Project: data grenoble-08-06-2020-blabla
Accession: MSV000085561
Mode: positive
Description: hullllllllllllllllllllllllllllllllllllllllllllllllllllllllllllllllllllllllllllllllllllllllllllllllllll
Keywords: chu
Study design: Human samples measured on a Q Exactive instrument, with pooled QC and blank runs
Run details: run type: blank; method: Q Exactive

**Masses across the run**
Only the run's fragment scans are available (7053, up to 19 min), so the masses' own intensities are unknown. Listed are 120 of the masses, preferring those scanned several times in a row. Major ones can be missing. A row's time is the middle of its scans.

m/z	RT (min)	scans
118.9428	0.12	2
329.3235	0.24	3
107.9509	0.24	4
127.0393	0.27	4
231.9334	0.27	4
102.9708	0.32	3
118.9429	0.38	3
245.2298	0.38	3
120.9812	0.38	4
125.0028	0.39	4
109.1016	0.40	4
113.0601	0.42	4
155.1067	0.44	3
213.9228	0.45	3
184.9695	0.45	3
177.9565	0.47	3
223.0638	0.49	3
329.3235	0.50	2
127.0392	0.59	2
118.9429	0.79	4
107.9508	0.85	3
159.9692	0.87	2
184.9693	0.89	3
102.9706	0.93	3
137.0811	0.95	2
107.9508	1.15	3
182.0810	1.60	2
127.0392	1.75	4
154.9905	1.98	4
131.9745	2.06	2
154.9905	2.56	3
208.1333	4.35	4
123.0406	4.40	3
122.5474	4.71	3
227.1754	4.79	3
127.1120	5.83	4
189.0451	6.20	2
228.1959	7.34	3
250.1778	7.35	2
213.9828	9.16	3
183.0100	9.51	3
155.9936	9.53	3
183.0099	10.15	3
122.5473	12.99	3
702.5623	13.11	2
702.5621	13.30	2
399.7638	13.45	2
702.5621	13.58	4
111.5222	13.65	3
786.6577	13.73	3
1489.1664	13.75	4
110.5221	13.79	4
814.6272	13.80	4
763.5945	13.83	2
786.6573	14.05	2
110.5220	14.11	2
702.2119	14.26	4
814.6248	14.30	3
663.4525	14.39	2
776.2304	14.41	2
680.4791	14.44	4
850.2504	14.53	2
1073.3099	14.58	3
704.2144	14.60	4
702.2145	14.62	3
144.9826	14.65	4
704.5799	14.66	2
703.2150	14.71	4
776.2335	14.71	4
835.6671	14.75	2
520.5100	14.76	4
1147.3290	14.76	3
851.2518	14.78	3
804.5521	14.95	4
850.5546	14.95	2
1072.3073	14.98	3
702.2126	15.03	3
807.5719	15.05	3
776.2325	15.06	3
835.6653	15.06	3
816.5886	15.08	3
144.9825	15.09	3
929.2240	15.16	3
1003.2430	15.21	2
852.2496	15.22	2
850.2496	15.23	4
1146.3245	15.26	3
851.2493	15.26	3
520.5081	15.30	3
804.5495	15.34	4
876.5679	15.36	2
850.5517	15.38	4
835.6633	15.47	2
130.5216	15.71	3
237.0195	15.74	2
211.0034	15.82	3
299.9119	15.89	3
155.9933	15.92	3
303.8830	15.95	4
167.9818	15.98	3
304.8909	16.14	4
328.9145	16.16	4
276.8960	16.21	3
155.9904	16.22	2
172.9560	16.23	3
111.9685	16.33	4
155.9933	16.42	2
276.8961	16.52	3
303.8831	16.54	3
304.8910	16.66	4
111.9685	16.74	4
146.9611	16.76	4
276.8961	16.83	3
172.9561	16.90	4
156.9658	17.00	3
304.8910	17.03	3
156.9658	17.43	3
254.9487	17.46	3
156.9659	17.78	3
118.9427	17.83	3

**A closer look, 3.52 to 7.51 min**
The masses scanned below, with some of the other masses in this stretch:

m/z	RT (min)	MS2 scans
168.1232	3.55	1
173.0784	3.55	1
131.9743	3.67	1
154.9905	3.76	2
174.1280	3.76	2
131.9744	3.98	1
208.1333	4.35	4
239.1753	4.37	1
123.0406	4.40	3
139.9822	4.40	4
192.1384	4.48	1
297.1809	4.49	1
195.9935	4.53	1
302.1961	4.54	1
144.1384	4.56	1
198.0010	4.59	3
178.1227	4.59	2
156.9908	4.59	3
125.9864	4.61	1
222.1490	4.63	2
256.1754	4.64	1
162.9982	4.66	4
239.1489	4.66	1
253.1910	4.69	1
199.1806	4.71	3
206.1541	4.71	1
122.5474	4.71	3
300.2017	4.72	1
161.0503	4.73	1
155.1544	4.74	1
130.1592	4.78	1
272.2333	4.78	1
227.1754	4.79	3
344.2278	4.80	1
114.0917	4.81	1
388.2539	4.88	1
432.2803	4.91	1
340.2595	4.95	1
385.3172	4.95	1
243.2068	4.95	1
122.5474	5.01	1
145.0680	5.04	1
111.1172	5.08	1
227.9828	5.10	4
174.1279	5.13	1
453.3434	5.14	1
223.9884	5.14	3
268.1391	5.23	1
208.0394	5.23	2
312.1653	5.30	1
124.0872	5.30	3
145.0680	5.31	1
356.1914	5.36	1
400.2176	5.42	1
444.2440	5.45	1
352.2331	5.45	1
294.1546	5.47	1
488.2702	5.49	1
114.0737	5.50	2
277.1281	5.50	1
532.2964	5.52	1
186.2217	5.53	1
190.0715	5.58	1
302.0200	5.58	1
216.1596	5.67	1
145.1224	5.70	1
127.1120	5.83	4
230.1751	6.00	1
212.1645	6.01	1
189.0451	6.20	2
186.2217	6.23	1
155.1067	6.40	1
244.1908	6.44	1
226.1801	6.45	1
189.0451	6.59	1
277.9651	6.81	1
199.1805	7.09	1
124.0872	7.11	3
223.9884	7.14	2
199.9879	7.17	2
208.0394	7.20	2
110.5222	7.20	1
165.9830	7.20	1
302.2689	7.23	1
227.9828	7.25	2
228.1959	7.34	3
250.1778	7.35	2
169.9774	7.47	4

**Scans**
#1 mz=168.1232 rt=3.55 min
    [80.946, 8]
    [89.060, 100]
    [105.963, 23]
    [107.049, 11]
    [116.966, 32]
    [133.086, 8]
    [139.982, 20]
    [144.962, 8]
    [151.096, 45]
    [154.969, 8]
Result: Likely formula C6H14O4 ([M+NH4]+, ion C6H18NO4+).
Annotated peaks:
  89.060 = C4H9O2+
  133.086 = C6H13O3+ (loss of H2O + NH3)
  151.096 = C6H15O4+ (loss of NH3)
Ranked candidates for C6H14O4 [M+NH4]+:
  Triethylene glycol, OCCOCCOCCO (55%)
  something else (45%)

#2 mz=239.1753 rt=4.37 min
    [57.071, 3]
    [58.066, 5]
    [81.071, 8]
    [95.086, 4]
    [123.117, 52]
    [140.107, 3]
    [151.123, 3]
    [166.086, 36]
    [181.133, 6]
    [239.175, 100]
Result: Likely formula C13H22N2O2 ([M+H]+, ion C13H23N2O2+).
Annotated peaks:
  57.071 = C4H9+ (loss of C9H14N2O2)
  58.066 = C3H8N+ (loss of C10H15NO2)
  81.071 = C6H9+ (loss of C7H14N2O2)
  95.086 = C7H11+ (loss of C6H12N2O2)
  123.117 = C9H15+ (loss of C4H8N2O2)
  140.107 = C8H14NO+ (loss of C5H9NO)
  151.123 = C9H15N2+ (loss of C4H8O2)
  166.086 = C9H12NO2+ (loss of C4H11N)
  181.133 = C10H17N2O+ (loss of C3H6O)
  239.175 = precursor
Ranked candidates for C13H22N2O2 [M+H]+:
  1-(2,2,6,6-tetramethylpiperidin-4-yl)pyrrolidine-2,5-dione, CC1(C)CC(N2C(=O)CCC2=O)CC(C)(C)N1 (49%)
  1-(2,2,6,6-tetramethylpiperidin-4-yl)pyrrolidine-2,4-dione, CC1(C)CC(N2CC(=O)CC2=O)CC(C)(C)N1 (12%)
  3-(2,2,6,6-tetramethylpiperidin-4-yl)pyrrolidine-2,5-dione, CC1(C)CC(C2CC(=O)NC2=O)CC(C)(C)N1 (4%)
  something else (35%)

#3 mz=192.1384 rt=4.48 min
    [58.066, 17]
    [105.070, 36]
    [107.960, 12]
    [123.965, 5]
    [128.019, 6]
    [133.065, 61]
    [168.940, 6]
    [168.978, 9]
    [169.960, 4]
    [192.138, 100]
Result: Ion formula C12H18NO+; adduct and structure open.
Annotated peaks:
  58.066 = C3H8N+ (loss of C9H10O)
  105.070 = C8H9+ (loss of C4H9NO)
  133.065 = C9H9O+ (loss of C3H9N)
  192.138 = precursor

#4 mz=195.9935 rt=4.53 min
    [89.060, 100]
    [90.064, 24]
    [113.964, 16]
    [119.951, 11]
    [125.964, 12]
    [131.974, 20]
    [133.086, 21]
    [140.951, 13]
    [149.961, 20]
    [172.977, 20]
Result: Likely inorganic or metal-containing ion.

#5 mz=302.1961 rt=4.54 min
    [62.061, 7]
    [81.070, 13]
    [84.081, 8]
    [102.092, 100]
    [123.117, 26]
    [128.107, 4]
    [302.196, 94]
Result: [M+H]+ of C15H27NO5; best candidate, uncertain: CC1(C)CC(OC(=O)CCC(=O)O)CC(C)(C)N1CCO.
Annotated peaks:
  62.061 = C2H8NO+
  81.070 = C6H9+
  84.081 = C5H10N+
  102.092 = C5H12NO+
  123.117 = C9H15+ (loss of C6H13NO5)
  128.107 = C7H14NO+ (loss of C8H14O4)
  302.196 = precursor
Ranked candidates for C15H27NO5 [M+H]+:
  CC1(C)CC(OC(=O)CCC(=O)O)CC(C)(C)N1CCO (65%)
  CC1(C)CC(O)CC(C)(C)N1CCOC(=O)CCC(=O)O (5%)
  CCON1C(C)(C)CC(OC(=O)CCC(=O)O)CC1(C)C (4%)
  CC(O)N1C(C)(C)CC(OC(=O)CCC(=O)O)CC1(C)C (3%)
  something else (23%)

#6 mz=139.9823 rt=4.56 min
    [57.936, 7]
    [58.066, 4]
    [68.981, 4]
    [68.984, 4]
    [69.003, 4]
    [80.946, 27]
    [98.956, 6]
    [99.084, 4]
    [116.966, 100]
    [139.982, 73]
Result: Likely inorganic or metal-containing ion.

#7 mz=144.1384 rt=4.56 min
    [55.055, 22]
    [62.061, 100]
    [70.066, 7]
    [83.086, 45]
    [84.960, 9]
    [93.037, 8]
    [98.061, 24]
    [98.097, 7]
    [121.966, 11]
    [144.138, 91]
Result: [M+H]+ of C8H17NO; best candidate, uncertain: 2-(cyclohexylamino)ethanol, OCCNC1CCCCC1. Likely class: Organonitrogen compounds.
Annotated peaks:
  55.055 = C4H7+ (loss of C4H11NO)
  62.061 = C2H8NO+ (loss of C6H10)
  70.066 = C4H8N+ (loss of C4H10O)
  83.086 = C6H11+ (loss of C2H7NO)
  98.097 = C6H12N+ (loss of C2H6O)
  144.138 = precursor
Ranked candidates for C8H17NO [M+H]+:
  2-(cyclohexylamino)ethanol, OCCNC1CCCCC1 (54%)
  something else (46%)

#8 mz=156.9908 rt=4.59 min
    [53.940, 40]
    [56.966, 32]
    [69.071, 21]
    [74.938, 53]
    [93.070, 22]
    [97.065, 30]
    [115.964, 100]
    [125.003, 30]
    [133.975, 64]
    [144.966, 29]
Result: Likely inorganic or metal-containing ion.

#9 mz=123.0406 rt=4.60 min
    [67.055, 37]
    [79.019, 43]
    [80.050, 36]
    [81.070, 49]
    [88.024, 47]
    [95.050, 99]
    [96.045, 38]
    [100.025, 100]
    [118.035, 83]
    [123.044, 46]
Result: Likely magnesium adduct ion: MgC4H7N2O+.

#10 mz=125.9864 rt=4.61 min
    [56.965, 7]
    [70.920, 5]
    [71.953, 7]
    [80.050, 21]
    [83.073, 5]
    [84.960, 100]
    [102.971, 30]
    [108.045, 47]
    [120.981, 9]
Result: Likely calcium adduct ion: CaC3H4NO2+.

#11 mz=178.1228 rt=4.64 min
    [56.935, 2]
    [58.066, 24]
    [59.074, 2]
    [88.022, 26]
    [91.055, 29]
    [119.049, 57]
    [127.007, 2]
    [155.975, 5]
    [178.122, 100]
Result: Ion formula C11H16NO+; adduct and structure open.
Annotated peaks:
  58.066 = C3H8N+ (loss of C8H8O)
  91.055 = C7H7+ (loss of C4H9NO)
  119.049 = C8H7O+ (loss of C3H9N)
  178.122 = precursor
Ranked candidates for C11H16NO [M]+:
  (3-formylphenyl)methyl-trimethylazanium, C[N+](C)(C)Cc1cccc(C=O)c1 (28%)
  (2-formylphenyl)methyl-trimethylazanium, C[N+](C)(C)Cc1ccccc1C=O (27%)
  trimethyl(phenacyl)azanium, C[N+](C)(C)CC(=O)c1ccccc1 (16%)
  (4-formylphenyl)methyl-trimethylazanium, C[N+](C)(C)Cc1ccc(C=O)cc1 (4%)
  something else (25%)

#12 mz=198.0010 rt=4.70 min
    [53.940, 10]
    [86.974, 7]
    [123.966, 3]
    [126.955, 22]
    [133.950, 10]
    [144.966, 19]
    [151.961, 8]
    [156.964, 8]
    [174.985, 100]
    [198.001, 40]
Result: Likely inorganic or metal-containing ion.

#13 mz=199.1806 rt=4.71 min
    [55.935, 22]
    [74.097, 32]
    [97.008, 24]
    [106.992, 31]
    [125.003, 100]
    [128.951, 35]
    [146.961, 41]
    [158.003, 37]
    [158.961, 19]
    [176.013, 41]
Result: Best ion formula, uncertain: C11H23N2O+. The call may need more than this one scan. Much of the strong signal is not assigned to this ion.

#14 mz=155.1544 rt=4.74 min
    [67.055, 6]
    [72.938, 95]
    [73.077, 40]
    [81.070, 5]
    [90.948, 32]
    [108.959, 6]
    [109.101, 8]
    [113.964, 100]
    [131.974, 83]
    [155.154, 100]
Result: Ion formula C9H19N2+; adduct and structure open. A better scan would help confirm this. Much of the strong signal is not assigned to this ion.

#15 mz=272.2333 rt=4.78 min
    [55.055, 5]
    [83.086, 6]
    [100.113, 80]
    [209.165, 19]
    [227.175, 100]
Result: No confident match or formula.

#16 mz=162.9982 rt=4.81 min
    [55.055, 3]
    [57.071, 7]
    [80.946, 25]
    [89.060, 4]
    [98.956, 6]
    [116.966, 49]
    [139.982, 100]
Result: Likely inorganic or metal-containing ion.

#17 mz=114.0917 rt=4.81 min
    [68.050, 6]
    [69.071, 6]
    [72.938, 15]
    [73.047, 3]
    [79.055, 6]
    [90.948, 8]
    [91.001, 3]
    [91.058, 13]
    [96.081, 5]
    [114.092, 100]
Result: Likely formula C6H11NO ([M+H]+, ion C6H12NO+).

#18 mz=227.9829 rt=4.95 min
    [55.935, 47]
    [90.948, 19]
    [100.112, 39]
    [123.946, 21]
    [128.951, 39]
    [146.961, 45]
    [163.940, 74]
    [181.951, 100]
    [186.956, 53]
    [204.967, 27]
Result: Likely inorganic or metal-containing ion.

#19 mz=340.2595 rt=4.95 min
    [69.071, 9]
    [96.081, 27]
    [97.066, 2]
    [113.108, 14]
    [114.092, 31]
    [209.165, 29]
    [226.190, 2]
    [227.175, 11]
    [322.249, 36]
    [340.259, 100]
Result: Ion formula C18H34N3O3+; adduct and structure open. Likely class: Lactams.
Annotated peaks:
  69.071 = C5H9+
  96.081 = C6H10N+
  97.066 = C6H9O+
  113.108 = C6H13N2+
  114.092 = C6H12NO+
  209.165 = C12H21N2O+ (loss of C6H13NO2)
  340.259 = precursor

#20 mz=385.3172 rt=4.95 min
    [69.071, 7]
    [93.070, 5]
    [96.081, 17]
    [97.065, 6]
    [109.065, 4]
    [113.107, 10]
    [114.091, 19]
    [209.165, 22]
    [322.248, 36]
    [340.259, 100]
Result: Unassigned.

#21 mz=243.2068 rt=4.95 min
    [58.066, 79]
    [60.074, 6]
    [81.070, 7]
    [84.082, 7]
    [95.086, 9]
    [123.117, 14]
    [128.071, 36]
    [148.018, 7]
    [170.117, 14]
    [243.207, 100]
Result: Best ion formula, uncertain: C13H27N2O2+.
Annotated peaks:
  58.066 = C3H8N+ (loss of C10H19NO2)
  81.070 = C6H9+ (loss of C7H18N2O2)
  84.082 = C5H10N+ (loss of C8H17NO2)
  95.086 = C7H11+ (loss of C6H16N2O2)
  123.117 = C9H15+ (loss of C4H12N2O2)
  128.071 = C6H10NO2+ (loss of C7H17N)
  170.117 = C9H16NO2+ (loss of C4H11N)
  243.207 = precursor
Ranked candidates for C13H26N2O2 [M+H]+:
  propan-2-yl N-(2,2,6,6-tetramethylpiperidin-4-yl)carbamate, CC(C)OC(=O)NC1CC(C)(C)NC(C)(C)C1 (7%)
  CCCOC(=O)NC1CC(C)(C)NC(C)(C)C1 (in silico) (3%)
  something else (90%)

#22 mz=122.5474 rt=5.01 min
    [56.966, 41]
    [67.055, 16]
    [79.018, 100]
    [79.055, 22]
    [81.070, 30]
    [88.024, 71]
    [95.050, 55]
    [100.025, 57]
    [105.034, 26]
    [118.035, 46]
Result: Unknown.

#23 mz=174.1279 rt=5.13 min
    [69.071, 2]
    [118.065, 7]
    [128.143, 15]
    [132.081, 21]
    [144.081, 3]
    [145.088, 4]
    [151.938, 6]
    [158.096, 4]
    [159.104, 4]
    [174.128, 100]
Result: [M+H]+ of C12H15N; best candidate, uncertain: 2,2,4-Trimethyl-1,2-dihydroquinoline, CC1=CC(C)(C)Nc2ccccc21.
Annotated peaks:
  69.071 = C5H9+ (loss of C7H7N)
  118.065 = C8H8N+ (loss of C4H8)
  132.081 = C9H10N+ (loss of C3H6)
  144.081 = C10H10N+ (loss of C2H6)
  145.088 = C10H11N+•
  158.096 = C11H12N+ (loss of CH4)
  159.104 = C11H13N+•
  174.128 = precursor
Ranked candidates for C12H15N [M+H]+:
  2,2,4-Trimethyl-1,2-dihydroquinoline, CC1=CC(C)(C)Nc2ccccc21 (60%)
  3-(2-methylpropyl)-1H-indole, CC(C)Cc1c[nH]c2ccccc12 (4%)
  something else (36%)

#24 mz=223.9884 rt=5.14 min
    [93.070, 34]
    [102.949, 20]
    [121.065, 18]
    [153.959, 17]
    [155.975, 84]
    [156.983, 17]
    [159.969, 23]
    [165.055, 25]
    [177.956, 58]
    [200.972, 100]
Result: Likely inorganic or metal-containing ion.

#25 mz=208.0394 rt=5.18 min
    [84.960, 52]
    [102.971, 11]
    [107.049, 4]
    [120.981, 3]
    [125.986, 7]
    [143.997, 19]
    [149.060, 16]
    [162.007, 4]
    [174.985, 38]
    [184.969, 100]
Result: Likely inorganic or metal-containing ion.

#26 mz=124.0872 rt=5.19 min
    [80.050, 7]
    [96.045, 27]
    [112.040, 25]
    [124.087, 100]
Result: Best ion formula, uncertain: C6H10N3+. The call may need more than this one scan.

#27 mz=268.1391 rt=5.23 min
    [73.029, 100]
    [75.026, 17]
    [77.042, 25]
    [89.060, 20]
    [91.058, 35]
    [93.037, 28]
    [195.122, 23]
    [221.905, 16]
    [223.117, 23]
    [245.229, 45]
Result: Neutral losses: CH3NO to 223.117.

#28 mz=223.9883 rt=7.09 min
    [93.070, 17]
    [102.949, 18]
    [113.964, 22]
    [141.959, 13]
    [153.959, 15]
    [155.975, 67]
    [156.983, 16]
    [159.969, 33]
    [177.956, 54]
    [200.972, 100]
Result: Likely inorganic or metal-containing ion.

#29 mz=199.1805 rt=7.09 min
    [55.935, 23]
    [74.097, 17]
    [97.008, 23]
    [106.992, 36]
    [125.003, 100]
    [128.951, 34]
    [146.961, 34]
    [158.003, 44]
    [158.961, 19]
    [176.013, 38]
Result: Best ion formula, uncertain: C11H23N2O+. The call may need more than this one scan. Much of the strong signal is not assigned to this ion.

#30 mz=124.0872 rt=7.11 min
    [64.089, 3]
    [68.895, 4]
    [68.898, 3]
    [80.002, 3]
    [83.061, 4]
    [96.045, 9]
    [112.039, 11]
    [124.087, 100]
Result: Best ion formula, uncertain: C6H10N3+. The call may need more than this one scan.

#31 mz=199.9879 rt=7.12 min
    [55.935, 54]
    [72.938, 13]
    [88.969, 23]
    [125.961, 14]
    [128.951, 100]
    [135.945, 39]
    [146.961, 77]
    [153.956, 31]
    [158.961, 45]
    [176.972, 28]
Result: Likely inorganic or metal-containing ion.

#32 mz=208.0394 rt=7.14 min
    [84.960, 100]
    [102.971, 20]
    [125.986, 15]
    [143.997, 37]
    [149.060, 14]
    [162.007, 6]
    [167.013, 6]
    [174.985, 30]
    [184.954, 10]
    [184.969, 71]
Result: Likely inorganic or metal-containing ion.

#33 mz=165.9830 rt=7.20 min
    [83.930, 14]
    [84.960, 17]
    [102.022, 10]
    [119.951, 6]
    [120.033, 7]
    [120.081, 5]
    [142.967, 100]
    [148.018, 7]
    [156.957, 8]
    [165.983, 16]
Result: Likely inorganic or metal-containing ion.

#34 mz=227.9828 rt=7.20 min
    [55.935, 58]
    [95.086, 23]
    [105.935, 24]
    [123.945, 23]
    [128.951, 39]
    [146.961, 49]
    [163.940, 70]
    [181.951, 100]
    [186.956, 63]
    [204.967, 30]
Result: Likely inorganic or metal-containing ion.

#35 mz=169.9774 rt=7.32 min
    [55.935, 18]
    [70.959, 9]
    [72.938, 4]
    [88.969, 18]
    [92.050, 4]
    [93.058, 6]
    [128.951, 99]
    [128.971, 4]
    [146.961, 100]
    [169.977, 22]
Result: Likely inorganic or metal-containing ion.

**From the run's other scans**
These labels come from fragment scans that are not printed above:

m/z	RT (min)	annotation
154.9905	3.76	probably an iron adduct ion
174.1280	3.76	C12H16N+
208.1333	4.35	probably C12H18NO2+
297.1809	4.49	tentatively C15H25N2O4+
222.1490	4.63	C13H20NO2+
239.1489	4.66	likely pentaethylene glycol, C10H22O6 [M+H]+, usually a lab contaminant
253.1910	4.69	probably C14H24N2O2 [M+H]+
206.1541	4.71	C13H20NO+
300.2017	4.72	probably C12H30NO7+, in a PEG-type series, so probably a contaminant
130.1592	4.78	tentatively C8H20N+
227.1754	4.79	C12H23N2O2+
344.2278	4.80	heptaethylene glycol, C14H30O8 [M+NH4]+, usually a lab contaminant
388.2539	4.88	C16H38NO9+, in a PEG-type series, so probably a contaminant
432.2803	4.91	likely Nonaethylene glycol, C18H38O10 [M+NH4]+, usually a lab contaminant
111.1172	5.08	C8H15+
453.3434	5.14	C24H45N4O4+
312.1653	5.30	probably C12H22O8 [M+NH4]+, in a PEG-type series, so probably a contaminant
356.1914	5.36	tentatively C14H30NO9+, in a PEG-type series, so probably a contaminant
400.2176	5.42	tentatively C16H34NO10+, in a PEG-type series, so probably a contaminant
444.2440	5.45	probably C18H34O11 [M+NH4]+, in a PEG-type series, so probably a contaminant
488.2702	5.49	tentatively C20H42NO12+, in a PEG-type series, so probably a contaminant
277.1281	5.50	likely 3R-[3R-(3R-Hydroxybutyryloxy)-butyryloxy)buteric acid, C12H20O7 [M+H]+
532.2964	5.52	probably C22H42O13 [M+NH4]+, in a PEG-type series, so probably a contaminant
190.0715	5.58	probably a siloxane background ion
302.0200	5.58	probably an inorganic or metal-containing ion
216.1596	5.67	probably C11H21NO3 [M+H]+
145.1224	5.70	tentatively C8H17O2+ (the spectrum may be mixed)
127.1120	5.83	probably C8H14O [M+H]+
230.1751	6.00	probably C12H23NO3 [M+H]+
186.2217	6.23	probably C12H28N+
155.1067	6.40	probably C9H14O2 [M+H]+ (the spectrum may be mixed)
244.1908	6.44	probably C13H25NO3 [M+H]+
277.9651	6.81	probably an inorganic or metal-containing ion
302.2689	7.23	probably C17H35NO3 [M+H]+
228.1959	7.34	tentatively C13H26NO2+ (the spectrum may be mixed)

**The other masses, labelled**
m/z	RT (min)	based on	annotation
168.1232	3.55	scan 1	probably C6H14O4 [M+NH4]+
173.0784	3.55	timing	probably [M+Na]+ of the molecule that gives 168.1232 (C6H14O4)
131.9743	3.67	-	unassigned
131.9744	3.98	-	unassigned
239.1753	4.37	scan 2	probably C13H22N2O2 [M+H]+
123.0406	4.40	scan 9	probably a magnesium adduct ion
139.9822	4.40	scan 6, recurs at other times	probably an inorganic or metal-containing ion (perhaps background, or a peak's tail)
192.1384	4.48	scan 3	C12H18NO+
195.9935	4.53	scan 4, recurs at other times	probably an inorganic or metal-containing ion (perhaps background, or a peak's tail)
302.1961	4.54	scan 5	tentatively CC1(C)CC(OC(=O)CCC(=O)O)CC(C)(C)N1CCO, C15H27NO5 [M+H]+, usually a lab contaminant
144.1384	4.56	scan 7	tentatively 2-(cyclohexylamino)ethanol, C8H17NO [M+H]+, usually a lab contaminant
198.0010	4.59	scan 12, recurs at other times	probably an inorganic or metal-containing ion (perhaps background, or a peak's tail)
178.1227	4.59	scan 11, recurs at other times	C11H16NO+ (perhaps background, or a peak's tail)
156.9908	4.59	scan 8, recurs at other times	probably an inorganic or metal-containing ion (perhaps background, or a peak's tail)
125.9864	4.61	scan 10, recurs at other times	probably a calcium adduct ion (perhaps background, or a peak's tail)
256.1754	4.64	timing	probably [M+NH4]+ of the molecule that gives 239.1489 (likely pentaethylene glycol), usually a lab contaminant
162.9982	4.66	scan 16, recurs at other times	probably an inorganic or metal-containing ion (perhaps background, or a peak's tail)
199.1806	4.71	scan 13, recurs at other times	tentatively C11H23N2O+ (the spectrum may be mixed) (perhaps background, or a peak's tail)
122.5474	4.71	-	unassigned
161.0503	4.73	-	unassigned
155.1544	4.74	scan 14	probably C9H19N2+ (the spectrum may be mixed)
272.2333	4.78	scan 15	unassigned
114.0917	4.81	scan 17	probably C6H11NO [M+H]+
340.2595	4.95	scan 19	C18H34N3O3+
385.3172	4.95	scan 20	unassigned
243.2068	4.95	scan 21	tentatively C13H27N2O2+
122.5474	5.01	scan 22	unassigned
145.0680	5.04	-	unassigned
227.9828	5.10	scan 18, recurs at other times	probably an inorganic or metal-containing ion (perhaps background, or a peak's tail)
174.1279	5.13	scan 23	tentatively 2,2,4-Trimethyl-1,2-dihydroquinoline, C12H15N [M+H]+, usually a lab contaminant
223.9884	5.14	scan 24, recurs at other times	probably an inorganic or metal-containing ion (perhaps background, or a peak's tail)
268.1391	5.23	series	probably a PEG-type polymer or detergent, one of a series 44.026 Da apart in neutral mass
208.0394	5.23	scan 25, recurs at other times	probably an inorganic or metal-containing ion (perhaps background, or a peak's tail)
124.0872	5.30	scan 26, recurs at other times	tentatively C6H10N3+ (perhaps background, or a peak's tail)
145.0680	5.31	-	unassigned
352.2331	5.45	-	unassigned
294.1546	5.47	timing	probably [M+NH4]+ of the molecule that gives 277.1281 (C12H20O7)
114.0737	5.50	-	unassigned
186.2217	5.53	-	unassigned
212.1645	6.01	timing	probably [M+H-H2O]+ of the molecule that gives 230.1751 (C12H23NO3)
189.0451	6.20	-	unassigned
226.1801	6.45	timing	probably [M+H-H2O]+ of the molecule that gives 244.1908 (C13H25NO3)
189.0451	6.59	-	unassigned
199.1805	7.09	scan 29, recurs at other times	tentatively C11H23N2O+ (the spectrum may be mixed) (perhaps background, or a peak's tail)
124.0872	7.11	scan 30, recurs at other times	tentatively C6H10N3+ (perhaps background, or a peak's tail)
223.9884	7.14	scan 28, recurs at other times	probably an inorganic or metal-containing ion (perhaps background, or a peak's tail)
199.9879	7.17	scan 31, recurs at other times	probably an inorganic or metal-containing ion (perhaps background, or a peak's tail)
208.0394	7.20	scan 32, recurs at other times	probably an inorganic or metal-containing ion (perhaps background, or a peak's tail)
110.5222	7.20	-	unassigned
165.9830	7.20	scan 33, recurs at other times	probably an inorganic or metal-containing ion (perhaps background, or a peak's tail)
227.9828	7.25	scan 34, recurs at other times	probably an inorganic or metal-containing ion (perhaps background, or a peak's tail)
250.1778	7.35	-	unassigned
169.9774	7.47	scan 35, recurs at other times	probably an inorganic or metal-containing ion (perhaps background, or a peak's tail)

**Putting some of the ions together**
- At 3.55 min, 2 masses probably come from one molecule, C6H14O4: 168.1232 [M+NH4]+ and 173.0784 [M+Na]+.
- At 4.66 min, 2 masses probably come from one molecule, likely pentaethylene glycol (C10H22O6), usually a lab contaminant: 239.1489 [M+H]+ and 256.1754 [M+NH4]+.
- At 5.50 min, 2 masses probably come from one molecule, likely 3R-[3R-(3R-Hydroxybutyryloxy)-butyryloxy)buteric acid (C12H20O7): 277.1281 [M+H]+ and 294.1546 [M+NH4]+.
- At 6.00 min, 2 masses probably come from one molecule, C12H23NO3: 230.1751 [M+H]+ and 212.1645 [M+H-H2O]+.
- At 6.44 min, 2 masses probably come from one molecule, C13H25NO3: 244.1908 [M+H]+ and 226.1801 [M+H-H2O]+.